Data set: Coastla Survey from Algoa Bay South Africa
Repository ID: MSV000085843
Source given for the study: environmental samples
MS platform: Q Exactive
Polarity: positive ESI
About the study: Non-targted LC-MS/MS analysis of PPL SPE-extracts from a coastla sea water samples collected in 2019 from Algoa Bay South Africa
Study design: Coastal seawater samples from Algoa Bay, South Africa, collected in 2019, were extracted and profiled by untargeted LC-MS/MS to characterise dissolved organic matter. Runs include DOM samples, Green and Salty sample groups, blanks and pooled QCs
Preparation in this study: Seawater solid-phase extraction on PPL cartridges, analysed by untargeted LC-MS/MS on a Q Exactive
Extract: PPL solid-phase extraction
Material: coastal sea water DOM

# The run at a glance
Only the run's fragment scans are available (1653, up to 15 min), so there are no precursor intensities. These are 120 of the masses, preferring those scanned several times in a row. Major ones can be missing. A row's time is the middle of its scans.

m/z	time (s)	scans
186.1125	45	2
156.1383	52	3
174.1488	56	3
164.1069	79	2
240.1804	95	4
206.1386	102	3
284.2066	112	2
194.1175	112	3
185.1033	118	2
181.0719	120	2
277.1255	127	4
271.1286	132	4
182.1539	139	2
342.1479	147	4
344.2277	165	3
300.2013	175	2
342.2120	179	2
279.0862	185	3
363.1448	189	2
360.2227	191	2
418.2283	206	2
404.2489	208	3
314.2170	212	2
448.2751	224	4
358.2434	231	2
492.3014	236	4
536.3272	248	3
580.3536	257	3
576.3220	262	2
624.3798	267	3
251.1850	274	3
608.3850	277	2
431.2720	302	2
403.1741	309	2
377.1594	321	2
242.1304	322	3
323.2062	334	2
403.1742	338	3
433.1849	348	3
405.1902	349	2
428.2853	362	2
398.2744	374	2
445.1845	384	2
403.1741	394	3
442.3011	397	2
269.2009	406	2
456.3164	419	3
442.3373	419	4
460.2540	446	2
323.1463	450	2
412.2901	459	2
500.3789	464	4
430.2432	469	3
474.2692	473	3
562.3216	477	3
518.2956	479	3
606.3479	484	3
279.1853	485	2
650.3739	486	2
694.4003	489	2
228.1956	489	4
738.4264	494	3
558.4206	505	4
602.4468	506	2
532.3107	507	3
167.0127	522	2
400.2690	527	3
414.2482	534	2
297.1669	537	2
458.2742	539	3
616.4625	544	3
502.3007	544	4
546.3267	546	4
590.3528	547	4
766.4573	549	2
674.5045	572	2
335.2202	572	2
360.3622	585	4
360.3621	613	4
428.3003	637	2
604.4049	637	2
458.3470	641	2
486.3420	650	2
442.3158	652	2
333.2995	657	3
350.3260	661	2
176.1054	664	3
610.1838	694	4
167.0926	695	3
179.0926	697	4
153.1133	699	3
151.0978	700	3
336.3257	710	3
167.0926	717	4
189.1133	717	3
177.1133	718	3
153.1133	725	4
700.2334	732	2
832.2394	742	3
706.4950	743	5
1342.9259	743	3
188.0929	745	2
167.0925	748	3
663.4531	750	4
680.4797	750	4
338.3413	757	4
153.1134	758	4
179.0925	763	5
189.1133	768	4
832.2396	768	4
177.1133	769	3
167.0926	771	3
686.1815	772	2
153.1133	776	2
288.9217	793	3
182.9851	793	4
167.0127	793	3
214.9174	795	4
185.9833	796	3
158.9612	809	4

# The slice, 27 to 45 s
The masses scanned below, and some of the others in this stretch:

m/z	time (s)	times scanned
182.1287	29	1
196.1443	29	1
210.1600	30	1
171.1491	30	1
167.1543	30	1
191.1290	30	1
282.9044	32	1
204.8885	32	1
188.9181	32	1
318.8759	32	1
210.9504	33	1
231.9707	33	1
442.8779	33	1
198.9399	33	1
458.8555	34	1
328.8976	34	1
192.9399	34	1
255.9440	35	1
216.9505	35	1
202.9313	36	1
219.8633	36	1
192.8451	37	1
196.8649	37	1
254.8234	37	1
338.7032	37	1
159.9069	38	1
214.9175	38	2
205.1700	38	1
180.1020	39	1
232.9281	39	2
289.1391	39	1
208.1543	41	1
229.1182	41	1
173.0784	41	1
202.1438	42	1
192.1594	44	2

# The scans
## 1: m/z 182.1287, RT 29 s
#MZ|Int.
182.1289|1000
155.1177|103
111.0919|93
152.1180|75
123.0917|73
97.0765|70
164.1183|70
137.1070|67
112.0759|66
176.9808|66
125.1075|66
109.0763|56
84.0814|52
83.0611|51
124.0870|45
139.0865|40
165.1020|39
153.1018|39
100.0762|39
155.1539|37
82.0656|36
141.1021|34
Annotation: Ion formula C9H16N3O+; adduct and structure open. (p = 0.95).
Assigned peaks:
  82.0656 = C5H8N+ (C4H8N2O lost)
  83.0611 = C4H7N2+ (C5H9NO lost)
  84.0814 = C5H10N+ (C4H6N2O lost)
  97.0765 = C5H9N2+ (C4H7NO lost)
  100.0762 = C5H10NO+ (C4H6N2 lost)
  109.0763 = C6H9N2+ (C3H7NO lost)
  111.0919 = C6H11N2+ (C3H5NO lost)
  112.0759 = C6H10NO+ (C3H6N2 lost)
  123.0917 = C7H11N2+ (C2H5NO lost)
  124.0870 = C6H10N3+ (C3H6O lost)
  125.1075 = C7H13N2+ (C2H3NO lost)
  137.1070 = C8H13N2+ (CH3NO lost)
  139.0865 = C7H11N2O+ (C2H5N lost)
  141.1021 = C7H13N2O+ (C2H3N lost)
  152.1180 = C8H14N3+ (CH2O lost)
  153.1018 = C8H13N2O+ (CH3N lost)
  155.1177 = C8H15N2O+ (HCN lost)
  164.1183 = C9H14N3+ (H2O lost)
  165.1020 = C9H13N2O+ (NH3 lost)
  182.1289 = C9H16N3O+ precursor

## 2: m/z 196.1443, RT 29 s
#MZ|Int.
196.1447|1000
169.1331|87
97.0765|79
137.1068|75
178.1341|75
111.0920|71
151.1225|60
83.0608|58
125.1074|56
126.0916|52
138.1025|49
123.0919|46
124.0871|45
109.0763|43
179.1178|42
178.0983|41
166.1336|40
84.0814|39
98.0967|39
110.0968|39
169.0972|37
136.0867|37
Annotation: Ion formula probably C10H18N3O+. (p = 0.67).
Assigned peaks:
  83.0608 = C4H7N2+ (C6H11NO lost)
  84.0814 = C5H10N+ (C5H8N2O lost)
  97.0765 = C5H9N2+ (C5H9NO lost)
  98.0967 = C6H12N+ (C4H6N2O lost)
  109.0763 = C6H9N2+ (C4H9NO lost)
  110.0968 = C7H12N+ (C3H6N2O lost)
  111.0920 = C6H11N2+ (C4H7NO lost)
  123.0919 = C7H11N2+ (C3H7NO lost)
  124.0871 = C6H10N3+ (C4H8O lost)
  125.1074 = C7H13N2+ (C3H5NO lost)
  126.0916 = C7H12NO+ (C3H6N2 lost)
  136.0867 = C7H10N3+ (C3H8O lost)
  137.1068 = C8H13N2+ (C2H5NO lost)
  138.1025 = C7H12N3+ (C3H6O lost)
  151.1225 = C9H15N2+ (CH3NO lost)
  166.1336 = C9H16N3+ (CH2O lost)
  169.1331 = C9H17N2O+ (HCN lost)
  178.1341 = C10H16N3+ (H2O lost)
  179.1178 = C10H15N2O+ (NH3 lost)
  196.1447 = C10H18N3O+ precursor

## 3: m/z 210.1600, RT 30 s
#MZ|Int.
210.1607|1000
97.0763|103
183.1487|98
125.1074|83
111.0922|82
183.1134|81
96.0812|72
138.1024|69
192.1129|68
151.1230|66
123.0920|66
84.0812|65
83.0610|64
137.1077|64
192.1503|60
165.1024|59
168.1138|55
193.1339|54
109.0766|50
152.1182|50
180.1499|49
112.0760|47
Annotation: Ion formula probably C11H20N3O+. (p = 0.60).
Assigned peaks:
  83.0610 = C4H7N2+ (C7H13NO lost)
  84.0812 = C5H10N+ (C6H10N2O lost)
  96.0812 = C6H10N+ (C5H10N2O lost)
  97.0763 = C5H9N2+ (C6H11NO lost)
  109.0766 = C6H9N2+ (C5H11NO lost)
  111.0922 = C6H11N2+ (C5H9NO lost)
  112.0760 = C6H10NO+ (C5H10N2 lost)
  123.0920 = C7H11N2+ (C4H9NO lost)
  125.1074 = C7H13N2+ (C4H7NO lost)
  137.1077 = C8H13N2+ (C3H7NO lost)
  138.1024 = C7H12N3+ (C4H8O lost)
  151.1230 = C9H15N2+ (C2H5NO lost)
  152.1182 = C8H14N3+ (C3H6O lost)
  165.1024 = C9H13N2O+ (C2H7N lost)
  168.1138 = C8H14N3O+ (C3H6 lost)
  180.1499 = C10H18N3+ (CH2O lost)
  183.1487 = C10H19N2O+ (HCN lost)
  192.1503 = C11H18N3+ (H2O lost)
  193.1339 = C11H17N2O+ (NH3 lost)
  210.1607 = C11H20N3O+ precursor

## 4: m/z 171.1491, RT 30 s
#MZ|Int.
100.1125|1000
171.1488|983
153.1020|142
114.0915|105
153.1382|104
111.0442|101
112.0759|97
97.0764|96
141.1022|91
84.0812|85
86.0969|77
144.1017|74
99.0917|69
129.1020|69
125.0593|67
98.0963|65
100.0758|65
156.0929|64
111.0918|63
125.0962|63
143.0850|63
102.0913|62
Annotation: C9H19N2O+; most likely C9H18N2O as [M+H]+. No structure assigned. (p = 0.91).
Assigned peaks:
  84.0812 = C5H10N+ (C4H9NO lost)
  86.0969 = C5H12N+ (C4H7NO lost)
  97.0764 = C5H9N2+ (C4H10O lost)
  98.0963 = C6H12N+ (C3H7NO lost)
  99.0917 = C5H11N2+ (C4H8O lost)
  100.0758 = C5H10NO+ (C4H9N lost)
  100.1125 = C6H14N+ (C3H5NO lost)
  102.0913 = C5H12NO+ (C4H7N lost)
  111.0918 = C6H11N2+ (C3H8O lost)
  112.0759 = C6H10NO+ (C3H9N lost)
  114.0915 = C6H12NO+ (C3H7N lost)
  125.0962 = C8H13O+ (CH6N2 lost)
  129.1020 = C6H13N2O+ (C3H6 lost)
  141.1022 = C7H13N2O+ (C2H6 lost)
  153.1382 = C9H17N2+ (H2O lost)
  171.1488 = C9H19N2O+ precursor

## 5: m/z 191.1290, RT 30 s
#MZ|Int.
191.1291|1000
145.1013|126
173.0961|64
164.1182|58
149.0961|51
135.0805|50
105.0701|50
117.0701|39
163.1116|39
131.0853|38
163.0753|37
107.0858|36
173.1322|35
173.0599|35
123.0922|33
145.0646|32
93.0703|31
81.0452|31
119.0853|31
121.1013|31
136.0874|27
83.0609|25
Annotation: Ion formula probably C10H15N4+. The call may need more than this one scan. (p = 0.78).
Assigned peaks:
  81.0452 = C4H5N2+ (C6H10N2 lost)
  83.0609 = C4H7N2+ (C6H8N2 lost)
  93.0703 = C7H9+ (C3H6N4 lost)
  105.0701 = C8H9+ (C2H6N4 lost)
  107.0858 = C8H11+ (C2H4N4 lost)
  123.0922 = C7H11N2+ (C3H4N2 lost)
  136.0874 = C7H10N3+ (C3H5N lost)
  145.0646 = C8H7N3+•
  163.1116 = C9H13N3+•
  164.1182 = C9H14N3+ (HCN lost)
  173.0961 = C10H11N3+•
  191.1291 = C10H15N4+ precursor
Chance of each structure for C10H14N4 [M+H]+:
  1-(4-imidazol-1-ylbutyl)imidazole, c1cn(CCCCn2ccnc2)cn1, p=0.47
  2-[4-(1H-imidazol-2-yl)butyl]-1H-imidazole, c1c[nH]c(CCCCc2ncc[nH]2)n1, p=0.04
  none of these, p=0.49

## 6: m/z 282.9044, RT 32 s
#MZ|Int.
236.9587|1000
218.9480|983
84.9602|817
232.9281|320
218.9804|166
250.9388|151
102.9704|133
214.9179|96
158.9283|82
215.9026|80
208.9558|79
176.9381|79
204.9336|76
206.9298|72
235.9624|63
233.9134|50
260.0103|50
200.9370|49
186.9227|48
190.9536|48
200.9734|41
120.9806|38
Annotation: Likely inorganic or metal-containing ion. (p = 0.80)

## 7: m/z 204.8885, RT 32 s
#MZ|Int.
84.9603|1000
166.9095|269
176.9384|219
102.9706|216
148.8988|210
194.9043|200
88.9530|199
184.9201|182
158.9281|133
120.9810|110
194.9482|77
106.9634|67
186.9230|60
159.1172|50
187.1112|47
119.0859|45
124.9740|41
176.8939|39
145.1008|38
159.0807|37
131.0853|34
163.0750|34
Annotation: Likely inorganic or metal-containing ion. (p = 0.80)

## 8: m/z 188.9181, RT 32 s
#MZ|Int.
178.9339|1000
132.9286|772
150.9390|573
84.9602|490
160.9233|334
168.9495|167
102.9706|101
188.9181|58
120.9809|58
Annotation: Likely inorganic or metal-containing ion. (p = 0.80)

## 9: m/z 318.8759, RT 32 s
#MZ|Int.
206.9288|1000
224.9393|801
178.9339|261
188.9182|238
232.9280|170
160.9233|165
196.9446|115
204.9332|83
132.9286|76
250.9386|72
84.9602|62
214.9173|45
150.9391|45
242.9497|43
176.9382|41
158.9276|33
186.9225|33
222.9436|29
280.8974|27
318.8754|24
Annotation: Likely inorganic or metal-containing ion. (p = 0.80)

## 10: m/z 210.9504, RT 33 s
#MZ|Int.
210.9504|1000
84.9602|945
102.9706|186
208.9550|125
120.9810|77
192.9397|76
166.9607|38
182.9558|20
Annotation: Likely inorganic or metal-containing ion. (p = 0.80)

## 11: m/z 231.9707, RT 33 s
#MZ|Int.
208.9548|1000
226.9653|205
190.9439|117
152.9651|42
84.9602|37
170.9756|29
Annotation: Likely inorganic or metal-containing ion. (p = 0.80)

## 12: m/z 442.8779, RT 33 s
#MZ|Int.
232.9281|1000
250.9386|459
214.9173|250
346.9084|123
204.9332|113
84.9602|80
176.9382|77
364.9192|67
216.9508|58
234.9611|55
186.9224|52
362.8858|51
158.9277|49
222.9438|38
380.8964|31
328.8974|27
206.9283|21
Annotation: Likely inorganic or metal-containing ion. (p = 0.80)

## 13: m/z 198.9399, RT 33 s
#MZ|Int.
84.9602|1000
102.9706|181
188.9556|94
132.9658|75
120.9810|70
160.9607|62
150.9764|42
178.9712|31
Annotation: Likely inorganic or metal-containing ion. (p = 0.80)

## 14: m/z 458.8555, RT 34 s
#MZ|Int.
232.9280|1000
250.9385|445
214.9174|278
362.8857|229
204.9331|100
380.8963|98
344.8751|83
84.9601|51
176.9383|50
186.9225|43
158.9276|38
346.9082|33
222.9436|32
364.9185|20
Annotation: Likely inorganic or metal-containing ion. (p = 0.80)

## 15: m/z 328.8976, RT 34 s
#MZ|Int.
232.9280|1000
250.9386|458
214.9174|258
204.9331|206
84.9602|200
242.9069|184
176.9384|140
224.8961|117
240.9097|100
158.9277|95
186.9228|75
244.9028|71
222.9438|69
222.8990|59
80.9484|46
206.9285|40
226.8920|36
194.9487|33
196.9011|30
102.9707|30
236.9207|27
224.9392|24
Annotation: Likely inorganic or metal-containing ion. (p = 0.80)

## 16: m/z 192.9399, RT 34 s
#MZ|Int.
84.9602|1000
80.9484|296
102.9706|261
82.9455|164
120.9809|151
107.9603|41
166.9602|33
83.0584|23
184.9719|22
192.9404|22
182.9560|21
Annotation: Likely inorganic or metal-containing ion. (p = 0.80)

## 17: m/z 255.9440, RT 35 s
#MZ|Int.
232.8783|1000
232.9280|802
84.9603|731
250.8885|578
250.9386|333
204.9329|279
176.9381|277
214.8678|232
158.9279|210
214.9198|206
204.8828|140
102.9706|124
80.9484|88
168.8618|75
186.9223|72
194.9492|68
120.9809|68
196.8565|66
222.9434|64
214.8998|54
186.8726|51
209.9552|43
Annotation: Likely inorganic or metal-containing ion. (p = 0.80)

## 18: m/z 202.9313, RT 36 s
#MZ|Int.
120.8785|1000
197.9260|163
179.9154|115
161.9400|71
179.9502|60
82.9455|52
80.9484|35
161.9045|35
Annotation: Likely inorganic or metal-containing ion. (p = 0.80)

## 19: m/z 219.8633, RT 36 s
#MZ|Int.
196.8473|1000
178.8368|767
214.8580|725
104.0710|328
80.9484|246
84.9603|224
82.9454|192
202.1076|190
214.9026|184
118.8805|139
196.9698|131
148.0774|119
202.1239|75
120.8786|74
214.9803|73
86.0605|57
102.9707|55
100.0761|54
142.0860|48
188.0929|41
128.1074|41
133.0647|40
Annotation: Likely inorganic or metal-containing ion. (p = 0.80)

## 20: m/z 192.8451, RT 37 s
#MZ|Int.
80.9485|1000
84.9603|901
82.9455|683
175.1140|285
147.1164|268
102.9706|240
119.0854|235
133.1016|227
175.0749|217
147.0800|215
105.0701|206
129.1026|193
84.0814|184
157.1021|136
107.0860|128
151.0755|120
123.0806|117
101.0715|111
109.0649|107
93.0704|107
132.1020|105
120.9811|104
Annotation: Formula: undetermined. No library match.

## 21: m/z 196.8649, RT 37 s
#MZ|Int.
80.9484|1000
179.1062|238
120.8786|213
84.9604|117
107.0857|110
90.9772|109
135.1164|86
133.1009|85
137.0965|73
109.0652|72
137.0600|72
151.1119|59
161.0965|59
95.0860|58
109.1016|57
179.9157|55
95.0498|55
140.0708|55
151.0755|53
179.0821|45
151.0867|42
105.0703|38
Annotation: Formula: undetermined. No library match.

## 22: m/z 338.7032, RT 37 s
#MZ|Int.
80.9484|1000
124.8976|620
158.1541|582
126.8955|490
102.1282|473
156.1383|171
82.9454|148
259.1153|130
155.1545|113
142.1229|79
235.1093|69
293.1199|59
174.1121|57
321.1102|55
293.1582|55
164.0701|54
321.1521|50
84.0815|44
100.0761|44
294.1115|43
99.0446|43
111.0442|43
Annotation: Low-mass fragments fit 102.1282 C6H16N+. Formula: undetermined. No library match.

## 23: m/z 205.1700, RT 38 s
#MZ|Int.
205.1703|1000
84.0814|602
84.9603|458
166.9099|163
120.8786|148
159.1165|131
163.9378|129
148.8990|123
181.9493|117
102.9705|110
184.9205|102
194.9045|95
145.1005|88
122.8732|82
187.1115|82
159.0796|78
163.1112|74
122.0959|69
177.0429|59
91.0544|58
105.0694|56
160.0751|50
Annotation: Ion formula probably C13H21N2+.

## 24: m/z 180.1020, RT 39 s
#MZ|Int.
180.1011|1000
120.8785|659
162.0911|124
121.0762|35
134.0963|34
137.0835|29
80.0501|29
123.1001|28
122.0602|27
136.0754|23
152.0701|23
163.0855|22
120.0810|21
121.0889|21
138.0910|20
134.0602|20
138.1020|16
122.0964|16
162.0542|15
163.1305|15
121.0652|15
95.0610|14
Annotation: C10H14NO2+; most likely C10H13NO2 as [M+H]+. No structure assigned.

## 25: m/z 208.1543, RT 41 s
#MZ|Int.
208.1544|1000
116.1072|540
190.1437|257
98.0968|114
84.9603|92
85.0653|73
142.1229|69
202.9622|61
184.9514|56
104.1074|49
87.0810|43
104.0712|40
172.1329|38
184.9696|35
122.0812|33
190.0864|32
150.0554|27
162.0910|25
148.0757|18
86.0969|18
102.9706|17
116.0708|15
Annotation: C9H22NO4+; most likely C9H21NO4 as [M+H]+. No structure assigned. (p = 0.77).
Assigned peaks:
  85.0653 = C5H9O+
  87.0810 = C5H11O+ (C4H11NO3 lost)
  98.0968 = C6H12N+
  104.0712 = C4H10NO2+ (C5H12O2 lost)
  104.1074 = C5H14NO+ (C4H8O3 lost)
  116.1072 = C6H14NO+ (C3H8O3 lost)
  122.0812 = C4H12NO3+ (C5H10O lost)
  142.1229 = C8H16NO+
  172.1329 = C9H18NO2+ (2 H2O lost)
  190.1437 = C9H20NO3+ (H2O lost)
  208.1544 = C9H22NO4+ precursor

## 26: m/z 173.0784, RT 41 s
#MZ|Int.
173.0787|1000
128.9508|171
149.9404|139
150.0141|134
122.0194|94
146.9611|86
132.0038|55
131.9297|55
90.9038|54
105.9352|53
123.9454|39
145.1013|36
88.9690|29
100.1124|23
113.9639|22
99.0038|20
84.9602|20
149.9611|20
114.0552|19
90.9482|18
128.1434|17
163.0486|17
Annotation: Ion formula probably C6H14NaO4+. The call may need more than this one scan.

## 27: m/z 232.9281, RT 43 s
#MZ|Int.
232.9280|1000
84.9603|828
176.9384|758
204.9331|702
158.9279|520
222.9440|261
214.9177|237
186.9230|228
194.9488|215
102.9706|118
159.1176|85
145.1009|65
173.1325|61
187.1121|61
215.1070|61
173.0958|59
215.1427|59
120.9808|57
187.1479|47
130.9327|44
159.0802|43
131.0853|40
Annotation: Likely inorganic or metal-containing ion. (p = 0.80)

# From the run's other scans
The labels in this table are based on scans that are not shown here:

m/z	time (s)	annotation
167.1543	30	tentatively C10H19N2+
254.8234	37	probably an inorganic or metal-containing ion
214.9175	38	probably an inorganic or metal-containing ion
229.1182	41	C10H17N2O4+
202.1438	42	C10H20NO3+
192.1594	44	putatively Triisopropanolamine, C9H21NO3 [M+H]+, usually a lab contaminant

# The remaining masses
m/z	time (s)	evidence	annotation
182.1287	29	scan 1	C9H16N3O+
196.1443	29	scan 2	tentatively C10H18N3O+
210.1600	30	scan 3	tentatively C11H20N3O+
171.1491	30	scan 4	probably C9H18N2O [M+H]+
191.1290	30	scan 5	tentatively C10H15N4+
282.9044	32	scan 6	probably an inorganic or metal-containing ion
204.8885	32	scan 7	probably an inorganic or metal-containing ion
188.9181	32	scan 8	probably an inorganic or metal-containing ion
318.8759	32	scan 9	probably an inorganic or metal-containing ion
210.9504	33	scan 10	probably an inorganic or metal-containing ion
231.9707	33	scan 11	probably an inorganic or metal-containing ion
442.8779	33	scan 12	probably an inorganic or metal-containing ion
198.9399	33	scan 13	probably an inorganic or metal-containing ion
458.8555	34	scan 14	probably an inorganic or metal-containing ion
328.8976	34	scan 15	probably an inorganic or metal-containing ion
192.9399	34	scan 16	probably an inorganic or metal-containing ion
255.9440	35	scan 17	probably an inorganic or metal-containing ion
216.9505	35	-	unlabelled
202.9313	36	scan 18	probably an inorganic or metal-containing ion
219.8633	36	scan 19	probably an inorganic or metal-containing ion
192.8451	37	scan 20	unlabelled
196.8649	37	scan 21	unlabelled
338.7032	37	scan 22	unlabelled
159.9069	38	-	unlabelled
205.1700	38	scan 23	tentatively C13H21N2+
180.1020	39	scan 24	probably C10H13NO2 [M+H]+
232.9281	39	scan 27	probably an inorganic or metal-containing ion
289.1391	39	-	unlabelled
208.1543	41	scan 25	probably C9H21NO4 [M+H]+
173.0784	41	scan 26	tentatively C6H14NaO4+